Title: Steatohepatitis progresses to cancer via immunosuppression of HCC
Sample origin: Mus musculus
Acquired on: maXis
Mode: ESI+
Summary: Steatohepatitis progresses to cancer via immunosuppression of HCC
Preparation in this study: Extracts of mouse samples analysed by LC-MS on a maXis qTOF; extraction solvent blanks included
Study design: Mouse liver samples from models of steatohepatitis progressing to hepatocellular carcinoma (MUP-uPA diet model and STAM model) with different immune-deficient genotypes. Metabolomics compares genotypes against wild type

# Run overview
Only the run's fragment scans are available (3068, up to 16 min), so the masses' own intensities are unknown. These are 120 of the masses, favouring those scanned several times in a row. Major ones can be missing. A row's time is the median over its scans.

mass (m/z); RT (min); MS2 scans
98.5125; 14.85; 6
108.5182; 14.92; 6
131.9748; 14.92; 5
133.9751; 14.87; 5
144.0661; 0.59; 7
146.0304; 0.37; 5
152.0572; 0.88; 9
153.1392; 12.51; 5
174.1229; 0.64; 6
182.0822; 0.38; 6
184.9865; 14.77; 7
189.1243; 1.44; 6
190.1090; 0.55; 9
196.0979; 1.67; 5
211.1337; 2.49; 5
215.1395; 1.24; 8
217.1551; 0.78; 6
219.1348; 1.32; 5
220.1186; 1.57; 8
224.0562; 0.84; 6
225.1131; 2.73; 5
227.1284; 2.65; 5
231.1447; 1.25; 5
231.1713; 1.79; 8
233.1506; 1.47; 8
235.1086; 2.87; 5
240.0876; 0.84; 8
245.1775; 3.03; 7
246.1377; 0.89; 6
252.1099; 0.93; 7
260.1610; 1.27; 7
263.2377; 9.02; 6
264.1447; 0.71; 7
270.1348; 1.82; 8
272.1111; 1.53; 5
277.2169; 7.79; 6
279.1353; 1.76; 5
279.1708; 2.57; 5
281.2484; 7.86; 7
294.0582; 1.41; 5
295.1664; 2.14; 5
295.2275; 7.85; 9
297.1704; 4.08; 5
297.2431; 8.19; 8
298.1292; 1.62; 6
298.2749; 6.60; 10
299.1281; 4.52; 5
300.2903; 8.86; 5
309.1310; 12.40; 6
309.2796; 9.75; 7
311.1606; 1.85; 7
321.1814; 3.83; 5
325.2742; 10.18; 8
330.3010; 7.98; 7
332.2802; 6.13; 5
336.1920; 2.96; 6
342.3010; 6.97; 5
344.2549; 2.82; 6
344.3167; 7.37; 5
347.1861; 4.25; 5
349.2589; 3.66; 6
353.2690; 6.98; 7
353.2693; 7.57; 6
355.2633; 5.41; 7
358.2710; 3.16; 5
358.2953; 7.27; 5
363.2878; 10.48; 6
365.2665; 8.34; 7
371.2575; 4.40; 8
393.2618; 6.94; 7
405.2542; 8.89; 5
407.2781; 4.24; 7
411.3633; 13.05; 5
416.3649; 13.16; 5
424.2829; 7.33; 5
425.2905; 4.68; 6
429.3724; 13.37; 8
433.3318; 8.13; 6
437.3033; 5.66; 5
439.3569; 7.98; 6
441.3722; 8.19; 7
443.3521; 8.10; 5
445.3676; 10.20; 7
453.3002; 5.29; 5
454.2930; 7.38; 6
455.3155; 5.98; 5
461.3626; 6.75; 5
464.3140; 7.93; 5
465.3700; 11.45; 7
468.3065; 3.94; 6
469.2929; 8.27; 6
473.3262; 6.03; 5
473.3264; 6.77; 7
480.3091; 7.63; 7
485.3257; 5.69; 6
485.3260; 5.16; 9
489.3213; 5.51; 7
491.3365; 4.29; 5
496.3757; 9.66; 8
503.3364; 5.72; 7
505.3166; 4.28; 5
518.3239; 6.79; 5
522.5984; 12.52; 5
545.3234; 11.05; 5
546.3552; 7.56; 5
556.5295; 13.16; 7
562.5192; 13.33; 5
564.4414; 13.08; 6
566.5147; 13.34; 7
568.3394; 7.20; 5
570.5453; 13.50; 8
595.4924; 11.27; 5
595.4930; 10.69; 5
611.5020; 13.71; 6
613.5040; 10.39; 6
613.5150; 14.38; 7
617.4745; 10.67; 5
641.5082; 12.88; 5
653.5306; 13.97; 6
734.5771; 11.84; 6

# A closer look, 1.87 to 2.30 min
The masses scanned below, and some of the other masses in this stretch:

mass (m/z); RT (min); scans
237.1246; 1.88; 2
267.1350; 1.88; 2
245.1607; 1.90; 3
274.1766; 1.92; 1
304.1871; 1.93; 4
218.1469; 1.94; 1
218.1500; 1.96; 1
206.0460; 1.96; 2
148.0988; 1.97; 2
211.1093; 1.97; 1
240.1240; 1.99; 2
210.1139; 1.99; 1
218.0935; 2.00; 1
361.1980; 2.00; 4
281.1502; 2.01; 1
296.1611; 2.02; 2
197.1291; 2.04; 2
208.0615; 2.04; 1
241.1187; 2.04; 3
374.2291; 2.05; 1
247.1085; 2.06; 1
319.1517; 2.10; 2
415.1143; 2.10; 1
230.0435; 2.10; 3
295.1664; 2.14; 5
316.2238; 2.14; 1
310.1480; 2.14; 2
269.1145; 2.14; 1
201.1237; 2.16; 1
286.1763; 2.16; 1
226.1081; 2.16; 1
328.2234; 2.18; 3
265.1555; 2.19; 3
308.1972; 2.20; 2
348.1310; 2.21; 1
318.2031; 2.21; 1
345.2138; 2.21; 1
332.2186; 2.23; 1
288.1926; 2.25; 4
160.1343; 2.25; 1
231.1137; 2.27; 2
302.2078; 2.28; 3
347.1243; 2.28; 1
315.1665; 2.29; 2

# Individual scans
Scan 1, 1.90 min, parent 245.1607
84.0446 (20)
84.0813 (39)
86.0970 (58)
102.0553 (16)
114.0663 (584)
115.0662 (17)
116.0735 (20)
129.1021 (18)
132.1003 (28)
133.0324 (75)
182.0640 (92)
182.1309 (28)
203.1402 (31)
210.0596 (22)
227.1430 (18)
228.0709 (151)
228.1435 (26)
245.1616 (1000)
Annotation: C10H21N4O3+; most likely C10H20N4O3 as [M+H]+. No structure assigned. (p = 0.96).
Fragment ions:
- 245.1616 precursor
- 203.1402 C9H19N2O3+
- 114.0663 C4H8N3O+
- 86.0970 C5H12N+
- 84.0813 C5H10N+
Possible structures for C10H20N4O3 [M+H]+ (probability):
- 0.07 CCC(C)C(NC(=O)CN(C)C(=N)N)C(=O)O
- 0.05 CC(C)CC(NC(=O)CN(C)C(=N)N)C(=O)O
- 0.88 other

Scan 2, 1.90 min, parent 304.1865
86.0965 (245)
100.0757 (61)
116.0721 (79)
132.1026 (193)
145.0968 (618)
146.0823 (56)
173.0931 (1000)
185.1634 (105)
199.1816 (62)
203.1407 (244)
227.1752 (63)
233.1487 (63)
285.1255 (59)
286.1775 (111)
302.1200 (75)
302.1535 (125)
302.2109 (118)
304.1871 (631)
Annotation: C13H26N3O5+; most likely C13H25N3O5 as [M+H]+. No structure assigned. (p = 0.96).
Fragment ions:
- 304.1871 precursor
- 286.1775 C13H24N3O4+
- 233.1487 C10H21N2O4+
- 227.1752 C12H23N2O2+
- 203.1407 C9H19N2O3+
- 199.1816 C11H23N2O+
- 173.0931 C7H13N2O3+
- 146.0823 C6H12NO3+
- 145.0968 C6H13N2O2+
- 132.1026 C6H14NO2+
- 116.0721 C5H10NO2+
- 100.0757 C5H10NO+
- 86.0965 C5H12N+

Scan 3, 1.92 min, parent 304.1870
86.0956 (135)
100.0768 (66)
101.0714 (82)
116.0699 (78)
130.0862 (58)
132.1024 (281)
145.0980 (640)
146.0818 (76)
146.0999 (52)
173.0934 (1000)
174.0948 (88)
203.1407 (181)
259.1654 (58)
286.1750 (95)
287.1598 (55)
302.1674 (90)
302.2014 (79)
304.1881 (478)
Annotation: Ion formula probably C13H26N3O5+. Another ion of the same compound would help confirm this. (p = 0.70).
Fragment ions:
- 304.1881 precursor
- 287.1598 C13H23N2O5+
- 286.1750 C13H24N3O4+
- 259.1654 C12H23N2O4+
- 203.1407 C9H19N2O3+
- 173.0934 C7H13N2O3+
- 146.0818 C6H12NO3+
- 145.0980 C6H13N2O2+
- 132.1024 C6H14NO2+
- 130.0862 C6H12NO2+
- 116.0699 C5H10NO2+
- 101.0714 C4H9N2O+
- 100.0768 C5H10NO+
- 86.0956 C5H12N+

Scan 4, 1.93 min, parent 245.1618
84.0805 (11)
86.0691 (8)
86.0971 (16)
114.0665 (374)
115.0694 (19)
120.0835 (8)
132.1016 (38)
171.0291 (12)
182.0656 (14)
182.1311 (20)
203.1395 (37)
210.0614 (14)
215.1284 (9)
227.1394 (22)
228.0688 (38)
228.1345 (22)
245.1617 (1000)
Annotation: C10H21N4O3+; most likely C10H20N4O3 as [M+H]+. No structure assigned. (p = 0.98).
Fragment ions:
- 245.1617 precursor
- 228.1345 C10H18N3O3+
- 203.1395 C9H19N2O3+
- 132.1016 C6H14NO2+
- 114.0665 C4H8N3O+
- 86.0971 C5H12N+
Possible structures for C10H20N4O3 [M+H]+ (probability):
- 0.07 CCC(C)C(NC(=O)CN(C)C(=N)N)C(=O)O
- 0.05 CC(C)CC(NC(=O)CN(C)C(=N)N)C(=O)O
- 0.88 other

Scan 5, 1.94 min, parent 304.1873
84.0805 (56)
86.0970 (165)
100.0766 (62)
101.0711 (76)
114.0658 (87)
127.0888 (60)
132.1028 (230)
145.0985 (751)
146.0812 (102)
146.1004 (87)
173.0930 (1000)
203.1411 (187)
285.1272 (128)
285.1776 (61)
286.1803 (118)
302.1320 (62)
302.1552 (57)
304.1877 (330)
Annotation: C13H26N3O5+; most likely C13H25N3O5 as [M+H]+. No structure assigned. (p = 0.95).
Fragment ions:
- 304.1877 precursor
- 203.1411 C9H19N2O3+
- 173.0930 C7H13N2O3+
- 146.0812 C6H12NO3+
- 145.0985 C6H13N2O2+
- 132.1028 C6H14NO2+
- 114.0658 C4H8N3O+
- 101.0711 C4H9N2O+
- 100.0766 C5H10NO+
- 86.0970 C5H12N+
- 84.0805 C5H10N+

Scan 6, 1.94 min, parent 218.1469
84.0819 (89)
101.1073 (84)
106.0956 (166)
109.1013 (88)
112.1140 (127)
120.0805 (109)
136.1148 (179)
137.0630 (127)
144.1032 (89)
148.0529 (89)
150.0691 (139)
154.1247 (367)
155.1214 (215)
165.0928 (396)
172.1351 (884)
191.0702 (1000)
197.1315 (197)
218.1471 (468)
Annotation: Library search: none. No confident formula.

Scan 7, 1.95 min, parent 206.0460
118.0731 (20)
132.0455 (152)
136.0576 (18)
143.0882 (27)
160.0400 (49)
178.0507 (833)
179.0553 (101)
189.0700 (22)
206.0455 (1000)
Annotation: C10H8NO4+; most likely C10H7NO4 as [M+H]+. No structure assigned. This scan alone may not settle the call. (p = 0.90).
Fragment ions:
- 206.0455 precursor
- 178.0507 C9H8NO3+
- 160.0400 C9H6NO2+
- 132.0455 C8H6NO+
Possible structures for C10H7NO4 [M+H]+ (probability):
- 0.47 xanthurenic acid, O=C(O)c1cc(O)c2cccc(O)c2n1
- 0.04 6-hydroxykynurenic acid, O=C(O)c1cc(=O)c2cc(O)ccc2[nH]1
- 0.49 other

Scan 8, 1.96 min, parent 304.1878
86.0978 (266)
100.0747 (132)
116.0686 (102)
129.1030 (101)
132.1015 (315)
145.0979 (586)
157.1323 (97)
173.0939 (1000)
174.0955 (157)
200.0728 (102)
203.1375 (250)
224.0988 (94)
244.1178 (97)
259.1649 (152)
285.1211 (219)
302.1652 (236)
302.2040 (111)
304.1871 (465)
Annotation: C13H26N3O5+; most likely C13H25N3O5 as [M+H]+. No structure assigned. This scan alone may not settle the call. (p = 0.75).
Fragment ions:
- 304.1871 precursor
- 259.1649 C12H23N2O4+
- 244.1178 C11H18NO5+
- 173.0939 C7H13N2O3+
- 145.0979 C6H13N2O2+
- 132.1015 C6H14NO2+
- 129.1030 C6H13N2O+
- 100.0747 C5H10NO+
- 86.0978 C5H12N+

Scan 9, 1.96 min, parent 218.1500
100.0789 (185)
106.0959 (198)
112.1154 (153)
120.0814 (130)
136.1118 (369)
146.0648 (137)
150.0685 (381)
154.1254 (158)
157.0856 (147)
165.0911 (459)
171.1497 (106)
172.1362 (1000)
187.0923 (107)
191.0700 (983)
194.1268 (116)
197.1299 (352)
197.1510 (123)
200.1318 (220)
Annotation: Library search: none. No confident formula.

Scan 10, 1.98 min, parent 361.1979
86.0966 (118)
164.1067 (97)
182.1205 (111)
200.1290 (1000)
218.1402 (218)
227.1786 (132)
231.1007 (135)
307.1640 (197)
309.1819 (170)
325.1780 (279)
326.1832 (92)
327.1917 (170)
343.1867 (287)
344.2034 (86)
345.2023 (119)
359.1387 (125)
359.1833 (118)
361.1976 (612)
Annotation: Ion formula probably C16H29N2O7+. This scan alone may not settle the call. (p = 0.69).
Fragment ions:
- 361.1976 precursor
- 343.1867 C16H27N2O6+
- 325.1780 C16H25N2O5+
- 231.1007 C14H15O3+
- 218.1402 C10H20NO4+
- 200.1290 C10H18NO3+
- 164.1067 C10H14NO+
- 86.0966 C5H12N+

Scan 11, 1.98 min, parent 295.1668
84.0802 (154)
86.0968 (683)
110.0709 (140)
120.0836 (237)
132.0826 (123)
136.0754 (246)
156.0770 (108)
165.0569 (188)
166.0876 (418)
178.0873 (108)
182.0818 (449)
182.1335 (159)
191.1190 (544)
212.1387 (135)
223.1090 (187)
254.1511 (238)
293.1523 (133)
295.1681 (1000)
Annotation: Tentatively H-Leu-Tyr-OH, CC(C)CC(N)C(=O)NC(Cc1ccc(O)cc1)C(=O)O or a related isomer (C15H22N2O4, [M+H]+). (p = 0.58).
Fragment ions:
- 295.1681 precursor
- 223.1090 C11H15N2O3+
- 191.1190 C11H15N2O+
- 182.0818 C9H12NO3+
- 178.0873 C10H12NO2+
- 166.0876 C9H12NO2+
- 136.0754 C8H10NO+
- 86.0968 C5H12N+
- 84.0802 C5H10N+
Possible structures for C15H22N2O4 [M+H]+ (probability):
- 0.18 H-Leu-Tyr-OH, CC(C)CC(N)C(=O)NC(Cc1ccc(O)cc1)C(=O)O
- 0.04 Ile-Tyr, CCC(C)C(N)C(=O)NC(Cc1ccc(O)cc1)C(=O)O
- 0.03 CC(C)(C)C(N)C(=O)NC(Cc1ccc(O)cc1)C(=O)O
- 0.75 other

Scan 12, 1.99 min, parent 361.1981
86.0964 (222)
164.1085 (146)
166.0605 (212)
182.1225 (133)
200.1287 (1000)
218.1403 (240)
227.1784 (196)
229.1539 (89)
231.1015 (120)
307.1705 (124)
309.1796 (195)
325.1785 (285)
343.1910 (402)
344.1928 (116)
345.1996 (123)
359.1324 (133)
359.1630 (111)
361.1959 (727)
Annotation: Ion formula probably C16H29N2O7+. This scan alone may not settle the call. (p = 0.69).
Fragment ions:
- 361.1959 precursor
- 325.1785 C16H25N2O5+
- 231.1015 C14H15O3+
- 229.1539 C11H21N2O3+
- 218.1403 C10H20NO4+
- 200.1287 C10H18NO3+
- 164.1085 C10H14NO+
- 86.0964 C5H12N+

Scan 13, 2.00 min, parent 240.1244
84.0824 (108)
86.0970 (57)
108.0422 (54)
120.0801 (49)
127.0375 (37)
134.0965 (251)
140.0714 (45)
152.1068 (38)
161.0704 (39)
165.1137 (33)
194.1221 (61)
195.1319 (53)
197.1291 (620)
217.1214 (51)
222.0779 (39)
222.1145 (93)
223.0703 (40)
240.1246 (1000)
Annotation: Ion formula probably C12H18NO4+. This scan alone may not settle the call.

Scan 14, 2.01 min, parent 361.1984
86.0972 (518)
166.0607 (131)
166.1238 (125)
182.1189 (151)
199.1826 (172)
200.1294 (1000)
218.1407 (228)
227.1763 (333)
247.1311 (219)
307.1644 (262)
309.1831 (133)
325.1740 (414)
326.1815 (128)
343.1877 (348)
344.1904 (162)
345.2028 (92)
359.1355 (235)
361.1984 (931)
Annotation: Ion formula probably C16H29N2O7+. This scan alone may not settle the call. (p = 0.64).
Fragment ions:
- 361.1984 precursor
- 343.1877 C16H27N2O6+
- 325.1740 C16H25N2O5+
- 307.1644 C16H23N2O4+
- 247.1311 C10H19N2O5+
- 227.1763 C12H23N2O2+
- 218.1407 C10H20NO4+
- 200.1294 C10H18NO3+
- 199.1826 C11H23N2O+
- 182.1189 C10H16NO2+
- 166.1238 C10H16NO+
- 86.0972 C5H12N+

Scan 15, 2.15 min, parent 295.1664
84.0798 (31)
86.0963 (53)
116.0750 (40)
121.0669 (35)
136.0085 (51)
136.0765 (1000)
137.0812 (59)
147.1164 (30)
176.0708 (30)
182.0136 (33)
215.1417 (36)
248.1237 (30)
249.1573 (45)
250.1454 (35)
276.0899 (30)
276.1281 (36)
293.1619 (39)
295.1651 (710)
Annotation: Tentatively H-Tyr-Ile-OH, CCC(C)C(NC(=O)C(N)Cc1ccc(O)cc1)C(=O)O or a related isomer (C15H22N2O4, [M+H]+). (p = 0.58).
Fragment ions:
- 295.1651 precursor
- 136.0765 C8H10NO+
- 86.0963 C5H12N+
Possible structures for C15H22N2O4 [M+H]+ (probability):
- 0.06 H-Tyr-Ile-OH, CCC(C)C(NC(=O)C(N)Cc1ccc(O)cc1)C(=O)O
- 0.06 H-Tyr-Leu-OH, CC(C)CC(NC(=O)C(N)Cc1ccc(O)cc1)C(=O)O
- 0.88 other

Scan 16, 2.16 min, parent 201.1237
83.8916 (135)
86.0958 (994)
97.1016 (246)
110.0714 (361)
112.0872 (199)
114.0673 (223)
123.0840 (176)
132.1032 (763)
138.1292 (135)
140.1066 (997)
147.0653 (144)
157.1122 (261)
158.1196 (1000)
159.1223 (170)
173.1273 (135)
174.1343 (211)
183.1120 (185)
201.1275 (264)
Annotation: Ion formula probably C9H17N2O3+. (p = 0.81).
Fragment ions:
- 183.1120 C9H15N2O2+
- 140.1066 C8H14NO+
- 132.1032 C6H14NO2+
- 97.1016 C7H13+
- 86.0958 C5H12N+

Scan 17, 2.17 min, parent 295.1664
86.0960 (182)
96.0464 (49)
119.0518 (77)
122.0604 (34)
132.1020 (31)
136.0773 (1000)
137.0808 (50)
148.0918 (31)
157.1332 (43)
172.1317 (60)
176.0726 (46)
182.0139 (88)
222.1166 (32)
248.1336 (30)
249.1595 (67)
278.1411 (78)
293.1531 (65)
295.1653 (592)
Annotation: C15H23N2O4+; most likely C15H22N2O4 as [M+H]+. No structure assigned. (p = 0.97). Likely class: Carboxylic acids and derivatives.
Fragment ions:
- 295.1653 precursor
- 278.1411 C15H20NO4+
- 249.1595 C14H21N2O2+
- 157.1332 C8H17N2O+
- 136.0773 C8H10NO+
- 86.0960 C5H12N+

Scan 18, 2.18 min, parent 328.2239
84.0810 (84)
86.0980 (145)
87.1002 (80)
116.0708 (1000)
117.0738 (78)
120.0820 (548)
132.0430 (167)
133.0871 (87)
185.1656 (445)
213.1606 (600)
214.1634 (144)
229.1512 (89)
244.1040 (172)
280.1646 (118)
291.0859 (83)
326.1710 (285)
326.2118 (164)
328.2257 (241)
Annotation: C16H30N3O4+; most likely C16H29N3O4 as [M+H]+. No structure assigned. (p = 0.80).
Fragment ions:
- 328.2257 precursor
- 280.1646 C14H22N3O3+
- 213.1606 C11H21N2O2+
- 185.1656 C10H21N2O+
- 120.0820 C8H10N+
- 116.0708 C5H10NO2+
- 86.0980 C5H12N+
- 84.0810 C5H10N+
Possible structures for C16H29N3O4 [M+H]+ (probability):
- 0.14 Ile-Val-Pro, CCC(C)C(N)C(=O)NC(C(=O)N1CCCC1C(=O)O)C(C)C
- 0.12 Val-Leu-Pro, CC(C)CC(NC(=O)C(N)C(C)C)C(=O)N1CCCC1C(=O)O
- 0.12 Leu-Val-Pro, CC(C)CC(N)C(=O)NC(C(=O)N1CCCC1C(=O)O)C(C)C
- 0.09 Val-Ile-Pro, CCC(C)C(NC(=O)C(N)C(C)C)C(=O)N1CCCC1C(=O)O
- 0.53 other

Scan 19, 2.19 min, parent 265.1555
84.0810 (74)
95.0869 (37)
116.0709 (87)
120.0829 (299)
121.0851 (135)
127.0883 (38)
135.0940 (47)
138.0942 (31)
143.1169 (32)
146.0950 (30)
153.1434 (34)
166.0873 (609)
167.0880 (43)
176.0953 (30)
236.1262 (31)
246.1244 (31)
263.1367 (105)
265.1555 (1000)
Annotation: C14H21N2O3+; most likely C14H20N2O3 as [M+H]+. No structure assigned. This scan alone may not settle the call. (p = 0.81).
Fragment ions:
- 265.1555 precursor
- 166.0873 C9H12NO2+
- 143.1169 C7H15N2O+
- 116.0709 C5H10NO2+
- 95.0869 C7H11+
- 84.0810 C5H10N+
Possible structures for C14H20N2O3 [M+H]+ (probability):
- 0.19 2-(5-aminopentanoylamino)-3-phenylpropanoic acid, NCCCCC(=O)NC(Cc1ccccc1)C(=O)O
- 0.04 2-(4-aminopentanoylamino)-3-phenylpropanoic acid, CC(N)CCC(=O)NC(Cc1ccccc1)C(=O)O
- 0.77 other

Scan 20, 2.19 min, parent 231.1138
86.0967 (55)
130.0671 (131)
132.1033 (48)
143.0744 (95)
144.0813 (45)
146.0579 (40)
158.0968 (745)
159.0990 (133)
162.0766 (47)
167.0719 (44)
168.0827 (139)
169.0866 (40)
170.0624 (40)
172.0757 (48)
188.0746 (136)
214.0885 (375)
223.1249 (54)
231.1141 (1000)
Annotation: Tentatively Tetrahydroharman-3-carboxylic acid, CC1NC(C(=O)O)Cc2c1[nH]c1ccccc21 (C13H14N2O2, [M+H]+). (p = 0.70). Likely class: Harmala alkaloids. This scan alone may not settle the call.
Fragment ions:
- 231.1141 precursor
- 214.0885 C13H12NO2+
- 172.0757 C11H10NO+
- 158.0968 C11H12N+
- 144.0813 C10H10N+
Possible structures for C13H14N2O2 [M+H]+ (probability):
- 0.70 Tetrahydroharman-3-carboxylic acid, CC1NC(C(=O)O)Cc2c1[nH]c1ccccc21
- 0.30 other

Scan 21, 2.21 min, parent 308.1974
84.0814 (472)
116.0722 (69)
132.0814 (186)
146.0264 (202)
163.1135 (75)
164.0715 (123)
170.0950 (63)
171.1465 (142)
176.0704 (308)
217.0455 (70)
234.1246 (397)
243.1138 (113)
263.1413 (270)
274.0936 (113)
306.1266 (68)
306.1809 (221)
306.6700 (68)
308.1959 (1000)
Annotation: C16H26N3O3+; most likely C16H25N3O3 as [M+H]+. No structure assigned. (p = 0.80).
Fragment ions:
- 308.1959 precursor
- 263.1413 C14H19N2O3+
- 234.1246 C12H16N3O2+
- 176.0704 C10H10NO2+
- 164.0715 C9H10NO2+
- 163.1135 C11H15O+
- 132.0814 C9H10N+
- 116.0722 C5H10NO2+
- 84.0814 C5H10N+

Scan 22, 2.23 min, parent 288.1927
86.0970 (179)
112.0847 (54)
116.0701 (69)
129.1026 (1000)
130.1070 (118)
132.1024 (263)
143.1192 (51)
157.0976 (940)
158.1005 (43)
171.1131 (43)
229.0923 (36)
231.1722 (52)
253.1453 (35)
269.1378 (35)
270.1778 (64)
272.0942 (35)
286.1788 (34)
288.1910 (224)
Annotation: C13H26N3O4+; most likely C13H25N3O4 as [M+H]+. No structure assigned. (p = 0.95).
Fragment ions:
- 288.1910 precursor
- 231.1722 C11H23N2O3+
- 171.1131 C8H15N2O2+
- 157.0976 C7H13N2O2+
- 143.1192 C7H15N2O+
- 132.1024 C6H14NO2+
- 129.1026 C6H13N2O+
- 116.0701 C5H10NO2+
- 86.0970 C5H12N+
Possible structures for C13H25N3O4 [M+H]+ (probability):
- 0.16 Gly-Val-Leu, CC(C)CC(NC(=O)C(NC(=O)CN)C(C)C)C(=O)O
- 0.11 Gly-Leu-Val, CC(C)CC(NC(=O)CN)C(=O)NC(C(=O)O)C(C)C
- 0.09 Gly-Val-Ile, CCC(C)C(NC(=O)C(NC(=O)CN)C(C)C)C(=O)O
- 0.07 Gly-Ile-Val, CCC(C)C(NC(=O)CN)C(=O)NC(C(=O)O)C(C)C
- 0.57 other

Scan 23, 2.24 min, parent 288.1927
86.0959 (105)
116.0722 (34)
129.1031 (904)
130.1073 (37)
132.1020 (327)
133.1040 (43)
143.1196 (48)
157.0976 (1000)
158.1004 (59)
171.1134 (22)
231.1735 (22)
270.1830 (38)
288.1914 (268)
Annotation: C13H26N3O4+; most likely C13H25N3O4 as [M+H]+. No structure assigned. (p = 0.95).
Fragment ions:
- 288.1914 precursor
- 157.0976 C7H13N2O2+
- 143.1196 C7H15N2O+
- 132.1020 C6H14NO2+
- 129.1031 C6H13N2O+
- 86.0959 C5H12N+
Possible structures for C13H25N3O4 [M+H]+ (probability):
- 0.16 Gly-Val-Leu, CC(C)CC(NC(=O)C(NC(=O)CN)C(C)C)C(=O)O
- 0.11 Gly-Leu-Val, CC(C)CC(NC(=O)CN)C(=O)NC(C(=O)O)C(C)C
- 0.09 Gly-Val-Ile, CCC(C)C(NC(=O)C(NC(=O)CN)C(C)C)C(=O)O
- 0.07 Gly-Ile-Val, CCC(C)C(NC(=O)CN)C(=O)NC(C(=O)O)C(C)C
- 0.57 other

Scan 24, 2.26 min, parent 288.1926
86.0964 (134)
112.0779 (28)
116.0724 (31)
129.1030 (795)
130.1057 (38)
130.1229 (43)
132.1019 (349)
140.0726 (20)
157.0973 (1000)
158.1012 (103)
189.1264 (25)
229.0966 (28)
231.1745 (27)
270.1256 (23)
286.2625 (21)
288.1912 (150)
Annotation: C13H26N3O4+; most likely C13H25N3O4 as [M+H]+. No structure assigned. (p = 0.94).
Fragment ions:
- 288.1912 precursor
- 157.0973 C7H13N2O2+
- 132.1019 C6H14NO2+
- 130.1229 C7H16NO+
- 129.1030 C6H13N2O+
- 86.0964 C5H12N+
Possible structures for C13H25N3O4 [M+H]+ (probability):
- 0.16 Gly-Val-Leu, CC(C)CC(NC(=O)C(NC(=O)CN)C(C)C)C(=O)O
- 0.11 Gly-Leu-Val, CC(C)CC(NC(=O)CN)C(=O)NC(C(=O)O)C(C)C
- 0.09 Gly-Val-Ile, CCC(C)C(NC(=O)C(NC(=O)CN)C(C)C)C(=O)O
- 0.07 Gly-Ile-Val, CCC(C)C(NC(=O)CN)C(=O)NC(C(=O)O)C(C)C
- 0.57 other

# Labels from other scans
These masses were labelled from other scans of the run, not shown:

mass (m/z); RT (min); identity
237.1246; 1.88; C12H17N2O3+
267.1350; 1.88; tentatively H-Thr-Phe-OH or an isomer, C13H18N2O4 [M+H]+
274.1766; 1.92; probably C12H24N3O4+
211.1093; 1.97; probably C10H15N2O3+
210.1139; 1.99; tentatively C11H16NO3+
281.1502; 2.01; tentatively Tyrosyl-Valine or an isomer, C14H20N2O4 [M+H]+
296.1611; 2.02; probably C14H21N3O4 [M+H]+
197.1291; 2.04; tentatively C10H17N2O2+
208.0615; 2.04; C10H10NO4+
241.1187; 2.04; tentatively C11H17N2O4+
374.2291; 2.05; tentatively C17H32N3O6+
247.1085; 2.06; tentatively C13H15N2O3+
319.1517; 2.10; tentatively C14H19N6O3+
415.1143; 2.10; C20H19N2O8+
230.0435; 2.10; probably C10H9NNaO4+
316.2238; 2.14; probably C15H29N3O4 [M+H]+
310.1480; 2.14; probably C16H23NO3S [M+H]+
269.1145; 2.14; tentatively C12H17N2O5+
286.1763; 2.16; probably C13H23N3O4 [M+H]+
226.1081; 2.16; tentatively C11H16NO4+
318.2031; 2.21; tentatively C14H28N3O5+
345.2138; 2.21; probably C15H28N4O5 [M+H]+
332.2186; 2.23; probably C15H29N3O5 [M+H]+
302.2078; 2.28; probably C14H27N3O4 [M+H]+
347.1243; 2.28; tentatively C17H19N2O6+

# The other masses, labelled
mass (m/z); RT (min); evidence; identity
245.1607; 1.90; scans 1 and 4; probably C10H20N4O3 [M+H]+
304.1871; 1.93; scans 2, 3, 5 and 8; probably C13H25N3O5 [M+H]+
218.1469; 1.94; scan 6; unlabelled
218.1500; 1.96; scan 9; unlabelled
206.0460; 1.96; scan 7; probably C10H7NO4 [M+H]+
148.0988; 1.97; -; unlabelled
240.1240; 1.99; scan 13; tentatively C12H18NO4+
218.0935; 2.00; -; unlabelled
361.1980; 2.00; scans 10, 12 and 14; tentatively C16H29N2O7+
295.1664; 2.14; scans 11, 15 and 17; tentatively H-Leu-Tyr-OH or an isomer, C15H22N2O4 [M+H]+
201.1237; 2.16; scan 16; tentatively C9H17N2O3+
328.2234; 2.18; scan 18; probably C16H29N3O4 [M+H]+
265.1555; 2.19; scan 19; probably C14H20N2O3 [M+H]+
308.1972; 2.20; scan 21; probably C16H25N3O3 [M+H]+
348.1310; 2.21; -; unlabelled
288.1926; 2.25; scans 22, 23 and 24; probably C13H25N3O4 [M+H]+
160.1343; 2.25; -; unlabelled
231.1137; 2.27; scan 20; tentatively Tetrahydroharman-3-carboxylic acid, C13H14N2O2 [M+H]+
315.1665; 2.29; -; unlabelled